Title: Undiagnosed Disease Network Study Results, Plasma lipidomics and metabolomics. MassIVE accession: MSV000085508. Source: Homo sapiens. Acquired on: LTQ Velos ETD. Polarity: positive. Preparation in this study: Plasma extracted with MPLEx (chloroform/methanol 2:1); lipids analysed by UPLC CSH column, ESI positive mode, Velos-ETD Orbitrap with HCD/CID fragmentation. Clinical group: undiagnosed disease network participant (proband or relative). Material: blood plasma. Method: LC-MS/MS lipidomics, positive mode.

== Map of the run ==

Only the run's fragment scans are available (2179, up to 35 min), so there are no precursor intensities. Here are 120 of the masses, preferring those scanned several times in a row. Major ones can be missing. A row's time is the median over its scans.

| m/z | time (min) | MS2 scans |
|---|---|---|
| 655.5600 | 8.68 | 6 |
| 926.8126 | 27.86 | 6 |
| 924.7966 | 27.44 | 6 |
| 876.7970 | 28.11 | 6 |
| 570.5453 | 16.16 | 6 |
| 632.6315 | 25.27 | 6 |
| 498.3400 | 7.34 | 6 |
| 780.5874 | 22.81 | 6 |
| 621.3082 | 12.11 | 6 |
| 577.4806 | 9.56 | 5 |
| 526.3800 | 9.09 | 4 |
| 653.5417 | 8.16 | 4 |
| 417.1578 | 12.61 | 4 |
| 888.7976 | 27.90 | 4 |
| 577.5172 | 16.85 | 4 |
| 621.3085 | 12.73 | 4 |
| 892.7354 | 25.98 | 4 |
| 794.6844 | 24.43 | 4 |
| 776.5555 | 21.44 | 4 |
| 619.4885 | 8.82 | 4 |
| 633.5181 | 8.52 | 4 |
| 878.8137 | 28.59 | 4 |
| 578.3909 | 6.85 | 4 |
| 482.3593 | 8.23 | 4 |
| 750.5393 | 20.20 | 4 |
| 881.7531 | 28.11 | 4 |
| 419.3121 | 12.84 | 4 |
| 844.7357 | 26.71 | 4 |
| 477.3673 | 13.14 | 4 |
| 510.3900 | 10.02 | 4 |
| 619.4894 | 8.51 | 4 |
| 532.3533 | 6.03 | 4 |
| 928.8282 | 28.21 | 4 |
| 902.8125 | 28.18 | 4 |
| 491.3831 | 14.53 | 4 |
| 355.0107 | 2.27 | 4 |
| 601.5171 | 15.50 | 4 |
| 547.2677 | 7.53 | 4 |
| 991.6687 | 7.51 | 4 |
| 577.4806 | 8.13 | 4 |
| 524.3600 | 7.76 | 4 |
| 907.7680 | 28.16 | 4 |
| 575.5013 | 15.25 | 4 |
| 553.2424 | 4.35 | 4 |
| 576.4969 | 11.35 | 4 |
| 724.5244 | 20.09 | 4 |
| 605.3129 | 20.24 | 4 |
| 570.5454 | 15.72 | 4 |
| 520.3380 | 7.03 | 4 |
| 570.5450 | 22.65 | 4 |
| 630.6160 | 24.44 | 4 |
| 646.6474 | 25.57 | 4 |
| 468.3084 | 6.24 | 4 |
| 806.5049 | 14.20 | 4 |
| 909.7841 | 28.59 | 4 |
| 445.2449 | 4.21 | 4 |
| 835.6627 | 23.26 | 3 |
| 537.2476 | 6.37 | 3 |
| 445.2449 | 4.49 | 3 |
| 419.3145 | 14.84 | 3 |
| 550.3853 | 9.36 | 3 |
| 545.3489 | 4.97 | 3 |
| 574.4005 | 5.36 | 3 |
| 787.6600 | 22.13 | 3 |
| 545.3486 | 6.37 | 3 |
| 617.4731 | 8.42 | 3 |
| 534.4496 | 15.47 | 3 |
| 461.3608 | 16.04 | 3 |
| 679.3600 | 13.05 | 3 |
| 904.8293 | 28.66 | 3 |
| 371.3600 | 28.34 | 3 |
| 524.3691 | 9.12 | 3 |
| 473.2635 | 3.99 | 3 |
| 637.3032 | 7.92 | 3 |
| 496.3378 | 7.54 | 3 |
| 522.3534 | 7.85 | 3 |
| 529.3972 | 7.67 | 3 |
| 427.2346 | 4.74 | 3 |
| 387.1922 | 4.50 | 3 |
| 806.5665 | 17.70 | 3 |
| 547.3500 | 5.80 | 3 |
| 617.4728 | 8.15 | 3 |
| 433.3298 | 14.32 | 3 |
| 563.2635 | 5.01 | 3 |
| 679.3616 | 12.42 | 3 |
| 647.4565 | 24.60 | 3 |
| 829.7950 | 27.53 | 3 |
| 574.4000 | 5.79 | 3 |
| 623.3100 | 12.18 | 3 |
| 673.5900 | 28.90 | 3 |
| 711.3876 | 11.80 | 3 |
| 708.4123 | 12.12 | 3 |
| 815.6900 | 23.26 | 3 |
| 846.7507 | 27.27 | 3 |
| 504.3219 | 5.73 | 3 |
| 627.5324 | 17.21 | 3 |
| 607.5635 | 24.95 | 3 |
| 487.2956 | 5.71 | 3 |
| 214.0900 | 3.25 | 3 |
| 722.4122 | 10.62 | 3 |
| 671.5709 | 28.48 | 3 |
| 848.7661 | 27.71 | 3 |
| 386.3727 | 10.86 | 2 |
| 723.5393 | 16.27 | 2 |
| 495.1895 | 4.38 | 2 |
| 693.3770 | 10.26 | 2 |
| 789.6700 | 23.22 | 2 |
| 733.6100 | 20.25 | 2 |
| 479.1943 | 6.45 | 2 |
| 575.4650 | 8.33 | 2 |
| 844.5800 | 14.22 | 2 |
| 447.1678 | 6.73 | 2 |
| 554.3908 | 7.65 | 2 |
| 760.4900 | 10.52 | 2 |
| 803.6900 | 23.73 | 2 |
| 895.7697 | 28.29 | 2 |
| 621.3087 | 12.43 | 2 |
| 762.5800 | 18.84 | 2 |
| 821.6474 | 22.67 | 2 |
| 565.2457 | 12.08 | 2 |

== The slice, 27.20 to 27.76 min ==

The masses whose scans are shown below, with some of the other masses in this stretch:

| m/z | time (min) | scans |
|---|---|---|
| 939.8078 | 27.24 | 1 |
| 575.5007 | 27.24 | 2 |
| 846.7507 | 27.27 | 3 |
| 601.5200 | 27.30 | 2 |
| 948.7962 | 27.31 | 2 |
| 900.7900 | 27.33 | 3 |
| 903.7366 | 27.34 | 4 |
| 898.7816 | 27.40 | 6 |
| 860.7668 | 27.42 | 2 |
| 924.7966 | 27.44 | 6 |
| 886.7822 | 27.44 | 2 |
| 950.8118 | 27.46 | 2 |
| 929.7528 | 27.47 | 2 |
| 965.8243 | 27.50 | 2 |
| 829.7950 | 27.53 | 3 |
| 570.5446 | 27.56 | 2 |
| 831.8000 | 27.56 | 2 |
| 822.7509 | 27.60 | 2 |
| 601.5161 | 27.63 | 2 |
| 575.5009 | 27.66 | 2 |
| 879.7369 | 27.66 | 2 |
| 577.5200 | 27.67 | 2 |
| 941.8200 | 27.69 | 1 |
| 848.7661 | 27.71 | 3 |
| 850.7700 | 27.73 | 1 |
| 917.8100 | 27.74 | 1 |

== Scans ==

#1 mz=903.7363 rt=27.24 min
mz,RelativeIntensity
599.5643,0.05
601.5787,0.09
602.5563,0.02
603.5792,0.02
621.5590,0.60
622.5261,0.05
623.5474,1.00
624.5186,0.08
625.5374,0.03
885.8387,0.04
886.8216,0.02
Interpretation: The ion is C57H100NaO6+. A better scan would help confirm this.

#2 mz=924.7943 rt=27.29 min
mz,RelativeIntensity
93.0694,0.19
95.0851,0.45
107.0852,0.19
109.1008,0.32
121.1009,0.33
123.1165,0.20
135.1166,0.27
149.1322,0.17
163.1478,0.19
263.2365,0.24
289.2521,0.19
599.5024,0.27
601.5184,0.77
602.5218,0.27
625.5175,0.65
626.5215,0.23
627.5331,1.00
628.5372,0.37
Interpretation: Lipid: TG 56:6 (C59H102O6, [M+NH4]+).

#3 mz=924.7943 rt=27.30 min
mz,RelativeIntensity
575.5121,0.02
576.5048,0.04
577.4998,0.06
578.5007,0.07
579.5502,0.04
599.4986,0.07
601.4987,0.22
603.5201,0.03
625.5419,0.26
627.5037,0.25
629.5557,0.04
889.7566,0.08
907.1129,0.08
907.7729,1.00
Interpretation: The ion is C59H106NO6+. Estimated probability 0.93. Class: Glycerolipids. A better scan would help confirm this.

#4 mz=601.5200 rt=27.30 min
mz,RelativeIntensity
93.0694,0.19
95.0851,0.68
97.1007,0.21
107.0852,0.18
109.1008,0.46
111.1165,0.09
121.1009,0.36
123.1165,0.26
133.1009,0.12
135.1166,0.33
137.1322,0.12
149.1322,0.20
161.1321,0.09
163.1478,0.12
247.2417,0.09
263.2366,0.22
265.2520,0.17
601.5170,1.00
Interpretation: Ion C39H69O4+, likely [M+H-H2O]+ of C39H70O5; structure open. Estimated probability 0.85.

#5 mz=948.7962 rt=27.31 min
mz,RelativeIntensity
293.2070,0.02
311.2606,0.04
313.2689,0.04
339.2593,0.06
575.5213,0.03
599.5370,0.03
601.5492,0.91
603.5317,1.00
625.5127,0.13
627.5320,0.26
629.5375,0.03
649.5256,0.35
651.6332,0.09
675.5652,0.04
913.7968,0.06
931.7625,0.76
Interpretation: The ion is C61H106NO6+. A better scan would help confirm this.

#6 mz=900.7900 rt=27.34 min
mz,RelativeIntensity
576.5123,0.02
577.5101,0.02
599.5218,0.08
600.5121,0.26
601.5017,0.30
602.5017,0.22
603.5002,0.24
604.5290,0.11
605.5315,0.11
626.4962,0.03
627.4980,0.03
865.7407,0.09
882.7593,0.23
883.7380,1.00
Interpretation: The ion is C57H104NO6+. The selected precursor is its M+2 isotope peak.

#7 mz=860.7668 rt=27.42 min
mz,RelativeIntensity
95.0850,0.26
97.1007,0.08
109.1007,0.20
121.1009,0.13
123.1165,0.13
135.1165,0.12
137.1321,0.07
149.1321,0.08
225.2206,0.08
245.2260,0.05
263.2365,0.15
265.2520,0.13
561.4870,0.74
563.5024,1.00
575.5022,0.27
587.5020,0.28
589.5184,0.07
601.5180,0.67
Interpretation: Lipid: TG 51:3 (C54H98O6, [M+NH4]+). Sum composition; the individual chains are not resolved.

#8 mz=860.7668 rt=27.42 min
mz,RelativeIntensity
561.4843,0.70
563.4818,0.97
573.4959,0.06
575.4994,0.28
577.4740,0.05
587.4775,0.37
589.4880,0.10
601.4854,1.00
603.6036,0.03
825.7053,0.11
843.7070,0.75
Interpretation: [M+NH4]+ of TG 51:3, C54H98O6 (rule-based lipid annotation).

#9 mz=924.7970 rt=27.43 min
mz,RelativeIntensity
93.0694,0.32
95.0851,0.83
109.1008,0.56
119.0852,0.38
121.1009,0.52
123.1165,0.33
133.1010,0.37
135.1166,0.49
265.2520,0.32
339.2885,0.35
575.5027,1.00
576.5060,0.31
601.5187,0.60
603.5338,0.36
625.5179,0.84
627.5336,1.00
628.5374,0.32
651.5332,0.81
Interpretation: Lipid: TG 56:6 (C59H102O6, [M+NH4]+). Sum composition; the individual chains are not resolved.

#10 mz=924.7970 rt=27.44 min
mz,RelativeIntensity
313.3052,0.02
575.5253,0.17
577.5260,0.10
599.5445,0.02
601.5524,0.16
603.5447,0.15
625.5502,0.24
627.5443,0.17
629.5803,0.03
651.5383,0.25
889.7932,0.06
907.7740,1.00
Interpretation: Assigned ions: 907.7740 C59H103O6+, 601.5524 C40H73O3+. Ion C59H106NO6+, likely [M+NH4]+ of C59H102O6; structure open. Estimated probability 1.00. Class: Glycerolipids.

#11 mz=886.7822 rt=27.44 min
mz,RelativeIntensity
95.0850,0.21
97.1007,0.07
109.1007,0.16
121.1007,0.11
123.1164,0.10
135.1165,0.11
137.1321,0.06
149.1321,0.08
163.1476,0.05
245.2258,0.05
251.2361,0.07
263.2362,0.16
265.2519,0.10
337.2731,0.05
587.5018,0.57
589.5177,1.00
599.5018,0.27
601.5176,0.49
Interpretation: Level 3: TG 53:4 | C56H100O6 | [M+NH4]+. Only the total of carbons and double bonds is known.

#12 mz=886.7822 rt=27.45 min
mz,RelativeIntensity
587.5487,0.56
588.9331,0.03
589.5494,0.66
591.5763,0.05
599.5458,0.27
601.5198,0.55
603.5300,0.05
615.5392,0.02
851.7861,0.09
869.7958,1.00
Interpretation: Best ion formula, uncertain: C56H104NO6+. A better scan would help confirm this. Some main peaks are unassigned, so the spectrum may be mixed.

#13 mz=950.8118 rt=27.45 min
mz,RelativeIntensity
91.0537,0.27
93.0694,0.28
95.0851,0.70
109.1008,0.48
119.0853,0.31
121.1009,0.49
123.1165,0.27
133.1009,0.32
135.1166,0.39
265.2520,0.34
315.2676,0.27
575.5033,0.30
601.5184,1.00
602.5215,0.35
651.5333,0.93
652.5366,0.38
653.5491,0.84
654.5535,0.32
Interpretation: Lipid: TG 58:7 (C61H104O6, [M+NH4]+). Sum composition; the individual chains are not resolved.

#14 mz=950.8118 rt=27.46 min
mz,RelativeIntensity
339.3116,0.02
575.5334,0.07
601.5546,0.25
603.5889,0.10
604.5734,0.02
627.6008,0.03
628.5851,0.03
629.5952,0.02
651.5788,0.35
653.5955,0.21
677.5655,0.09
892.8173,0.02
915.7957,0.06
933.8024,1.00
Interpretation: Best ion formula, uncertain: C61H108NO6+. A better scan would help confirm this. Some main peaks are unassigned, so the spectrum may be mixed.

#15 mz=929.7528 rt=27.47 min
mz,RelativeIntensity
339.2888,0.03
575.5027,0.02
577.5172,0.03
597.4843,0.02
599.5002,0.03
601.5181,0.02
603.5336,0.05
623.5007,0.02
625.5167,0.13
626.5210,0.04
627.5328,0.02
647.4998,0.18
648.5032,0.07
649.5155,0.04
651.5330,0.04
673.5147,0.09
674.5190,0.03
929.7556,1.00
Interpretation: Appears at about the same time as scan 2, and together they fit one molecule, C59H102O6, as [M+NH4]+ there and [M+Na]+ here. The ion is then C59H102NaO6+.

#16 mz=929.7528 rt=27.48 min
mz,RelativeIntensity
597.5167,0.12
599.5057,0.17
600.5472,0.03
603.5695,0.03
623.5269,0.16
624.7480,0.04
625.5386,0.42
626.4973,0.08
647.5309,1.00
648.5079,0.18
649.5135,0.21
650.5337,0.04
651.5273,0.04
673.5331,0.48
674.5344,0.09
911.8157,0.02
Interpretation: Comes out with scan 2, and the two masses fit one molecule, C59H102O6, as [M+NH4]+ there and [M+Na]+ here. The ion is then C59H102NaO6+.

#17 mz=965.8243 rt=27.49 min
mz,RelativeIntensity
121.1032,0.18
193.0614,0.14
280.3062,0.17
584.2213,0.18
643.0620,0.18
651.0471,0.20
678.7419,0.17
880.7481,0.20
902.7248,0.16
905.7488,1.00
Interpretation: The ion is C61H109N2O6+. This ion alone may not settle the call.

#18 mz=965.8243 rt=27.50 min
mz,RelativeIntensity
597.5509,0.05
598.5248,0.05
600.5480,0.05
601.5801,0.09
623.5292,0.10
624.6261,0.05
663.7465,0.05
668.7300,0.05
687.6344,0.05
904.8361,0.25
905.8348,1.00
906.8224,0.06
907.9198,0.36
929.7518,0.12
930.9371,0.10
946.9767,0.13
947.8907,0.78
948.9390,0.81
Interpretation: Best ion formula, uncertain: C61H109N2O6+. This ion alone may not settle the call.

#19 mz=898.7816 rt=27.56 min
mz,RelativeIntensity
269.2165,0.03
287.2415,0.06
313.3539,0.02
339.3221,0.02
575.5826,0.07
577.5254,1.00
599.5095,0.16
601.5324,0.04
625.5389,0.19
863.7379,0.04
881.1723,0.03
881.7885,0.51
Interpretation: The ion is C57H104NO6+.

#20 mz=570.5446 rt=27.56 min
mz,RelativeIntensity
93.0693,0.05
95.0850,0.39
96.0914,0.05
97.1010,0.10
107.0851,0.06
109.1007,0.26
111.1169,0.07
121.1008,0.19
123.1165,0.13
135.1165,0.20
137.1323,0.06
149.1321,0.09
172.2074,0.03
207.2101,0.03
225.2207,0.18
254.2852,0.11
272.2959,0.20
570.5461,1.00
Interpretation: Best ion formula, uncertain: C35H72NO4+. A better scan would help confirm this. Estimated probability 0.67.

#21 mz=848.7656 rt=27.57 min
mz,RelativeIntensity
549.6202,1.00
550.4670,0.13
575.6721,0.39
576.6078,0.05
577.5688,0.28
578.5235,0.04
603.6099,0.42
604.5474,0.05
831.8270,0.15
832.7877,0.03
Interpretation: The ion is C53H102NO6+. A better scan would help confirm this.

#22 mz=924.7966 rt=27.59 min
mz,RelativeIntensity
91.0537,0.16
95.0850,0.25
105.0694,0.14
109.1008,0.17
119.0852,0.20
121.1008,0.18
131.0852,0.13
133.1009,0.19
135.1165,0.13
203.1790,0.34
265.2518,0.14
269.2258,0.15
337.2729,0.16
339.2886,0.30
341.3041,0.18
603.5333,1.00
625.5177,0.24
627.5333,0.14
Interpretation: Lipid: TG 56:6 (C59H102O6, [M+NH4]+).

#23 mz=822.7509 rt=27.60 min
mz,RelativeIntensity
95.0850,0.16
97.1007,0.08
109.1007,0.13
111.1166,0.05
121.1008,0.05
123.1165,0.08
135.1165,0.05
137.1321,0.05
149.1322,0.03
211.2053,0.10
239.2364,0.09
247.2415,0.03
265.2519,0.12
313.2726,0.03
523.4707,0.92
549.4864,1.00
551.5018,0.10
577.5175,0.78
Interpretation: [M+NH4]+ of TG 48:1, C51H96O6 (rule-based lipid annotation).

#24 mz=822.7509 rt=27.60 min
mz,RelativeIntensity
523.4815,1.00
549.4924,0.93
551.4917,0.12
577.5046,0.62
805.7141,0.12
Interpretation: The ion is C51H100NO6+.

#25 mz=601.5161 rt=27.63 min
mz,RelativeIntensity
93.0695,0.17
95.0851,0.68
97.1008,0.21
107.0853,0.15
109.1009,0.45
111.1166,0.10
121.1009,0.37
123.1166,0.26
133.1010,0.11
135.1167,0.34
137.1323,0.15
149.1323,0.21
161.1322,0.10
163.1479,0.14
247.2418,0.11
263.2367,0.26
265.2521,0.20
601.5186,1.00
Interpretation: Fragments: 121.1009 C9H13+, 109.1009 C8H13+, 95.0851 C7H11+. Best ion formula, uncertain: C39H69O4+. Estimated probability 0.85.

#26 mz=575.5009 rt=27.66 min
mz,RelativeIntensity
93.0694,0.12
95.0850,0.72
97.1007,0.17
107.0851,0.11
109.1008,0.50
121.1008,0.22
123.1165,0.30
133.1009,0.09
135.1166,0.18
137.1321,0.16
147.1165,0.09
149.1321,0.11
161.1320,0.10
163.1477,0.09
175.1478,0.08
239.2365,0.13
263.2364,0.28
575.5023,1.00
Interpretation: The ion is C37H67O4+. Estimated probability 0.99. Class: Glycerolipids.

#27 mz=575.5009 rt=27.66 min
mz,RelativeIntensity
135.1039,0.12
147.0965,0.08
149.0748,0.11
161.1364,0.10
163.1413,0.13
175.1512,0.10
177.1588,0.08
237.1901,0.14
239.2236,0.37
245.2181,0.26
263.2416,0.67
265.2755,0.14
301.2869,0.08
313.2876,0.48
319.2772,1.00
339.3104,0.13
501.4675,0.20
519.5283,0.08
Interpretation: Best ion formula, uncertain: C37H67O4+. Some main peaks are unassigned, so the spectrum may be mixed.

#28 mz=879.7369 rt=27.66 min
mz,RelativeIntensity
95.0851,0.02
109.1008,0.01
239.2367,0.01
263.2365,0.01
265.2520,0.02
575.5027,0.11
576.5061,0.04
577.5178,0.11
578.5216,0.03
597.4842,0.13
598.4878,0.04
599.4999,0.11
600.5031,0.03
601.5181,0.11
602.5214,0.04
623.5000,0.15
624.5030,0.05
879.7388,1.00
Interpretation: Ion C55H100NaO6+, likely [M+Na]+ of C55H100O6; structure open. Estimated probability 0.99. Class: Glycerolipids.

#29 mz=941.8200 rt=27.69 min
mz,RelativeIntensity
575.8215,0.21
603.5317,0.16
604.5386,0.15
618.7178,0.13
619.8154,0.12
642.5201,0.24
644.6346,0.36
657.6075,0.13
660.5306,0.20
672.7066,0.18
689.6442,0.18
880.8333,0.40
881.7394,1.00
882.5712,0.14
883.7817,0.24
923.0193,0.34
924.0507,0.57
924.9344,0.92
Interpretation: Best ion formula, uncertain: C59H109N2O6+. This ion alone may not settle the call.

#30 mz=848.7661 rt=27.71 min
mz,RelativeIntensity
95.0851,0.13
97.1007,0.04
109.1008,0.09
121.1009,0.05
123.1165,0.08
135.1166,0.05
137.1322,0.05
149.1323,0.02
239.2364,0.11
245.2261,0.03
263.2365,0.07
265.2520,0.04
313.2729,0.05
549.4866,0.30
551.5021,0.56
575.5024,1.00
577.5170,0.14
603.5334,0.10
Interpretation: [M+NH4]+ of TG 50:2, C53H98O6 (rule-based lipid annotation). Only the total of carbons and double bonds is known.

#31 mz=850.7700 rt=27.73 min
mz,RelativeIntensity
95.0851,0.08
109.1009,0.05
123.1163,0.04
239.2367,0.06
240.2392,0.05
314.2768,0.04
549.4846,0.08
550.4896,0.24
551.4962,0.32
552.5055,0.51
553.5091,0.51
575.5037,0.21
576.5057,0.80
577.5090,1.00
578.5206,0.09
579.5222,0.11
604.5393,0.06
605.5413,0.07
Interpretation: Best ion formula, uncertain: C53H102NO6+. The selected precursor is its M+2 isotope peak.

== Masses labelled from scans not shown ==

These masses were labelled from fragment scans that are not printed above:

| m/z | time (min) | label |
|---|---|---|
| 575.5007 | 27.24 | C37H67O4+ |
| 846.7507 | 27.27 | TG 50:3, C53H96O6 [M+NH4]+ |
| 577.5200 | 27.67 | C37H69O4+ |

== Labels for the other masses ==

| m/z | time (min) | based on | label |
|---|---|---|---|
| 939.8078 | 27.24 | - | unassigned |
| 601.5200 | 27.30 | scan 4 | probably C39H70O5 [M+H-H2O]+ |
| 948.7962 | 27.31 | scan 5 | probably C61H106NO6+ |
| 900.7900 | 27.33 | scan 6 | perhaps an isotope peak of C57H104NO6+ |
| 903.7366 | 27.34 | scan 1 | probably C57H100NaO6+ |
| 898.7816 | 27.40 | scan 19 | probably C57H104NO6+ |
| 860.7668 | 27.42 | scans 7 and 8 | TG 51:3, C54H98O6 [M+NH4]+ |
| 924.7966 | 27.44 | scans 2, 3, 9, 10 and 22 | TG 56:6, C59H102O6 [M+NH4]+ |
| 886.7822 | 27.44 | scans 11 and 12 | TG 53:4, C56H100O6 [M+NH4]+ |
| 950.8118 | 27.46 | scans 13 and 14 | TG 58:7, C61H104O6 [M+NH4]+ |
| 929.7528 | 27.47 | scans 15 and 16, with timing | probably [M+Na]+ of the molecule that gives 924.7966 (TG 56:6) |
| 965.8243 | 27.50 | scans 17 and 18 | probably C61H109N2O6+ |
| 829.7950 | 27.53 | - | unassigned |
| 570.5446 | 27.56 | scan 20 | tentatively C35H72NO4+ |
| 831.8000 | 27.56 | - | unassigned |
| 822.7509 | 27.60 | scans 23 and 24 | TG 48:1, C51H96O6 [M+NH4]+ |
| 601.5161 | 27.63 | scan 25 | tentatively C39H69O4+ |
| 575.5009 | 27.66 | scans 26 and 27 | C37H67O4+ |
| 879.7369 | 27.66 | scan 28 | probably C55H100O6 [M+Na]+ |
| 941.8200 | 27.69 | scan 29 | tentatively C59H109N2O6+ |
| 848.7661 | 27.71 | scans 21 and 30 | TG 50:2, C53H98O6 [M+NH4]+ |
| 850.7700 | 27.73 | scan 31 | perhaps an isotope peak of C53H102NO6+ |
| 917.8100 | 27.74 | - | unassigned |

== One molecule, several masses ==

- At 27.44 min, 2 masses probably come from one molecule, TG 56:6 (C59H102O6): 924.7966 [M+NH4]+ and 929.7528 [M+Na]+.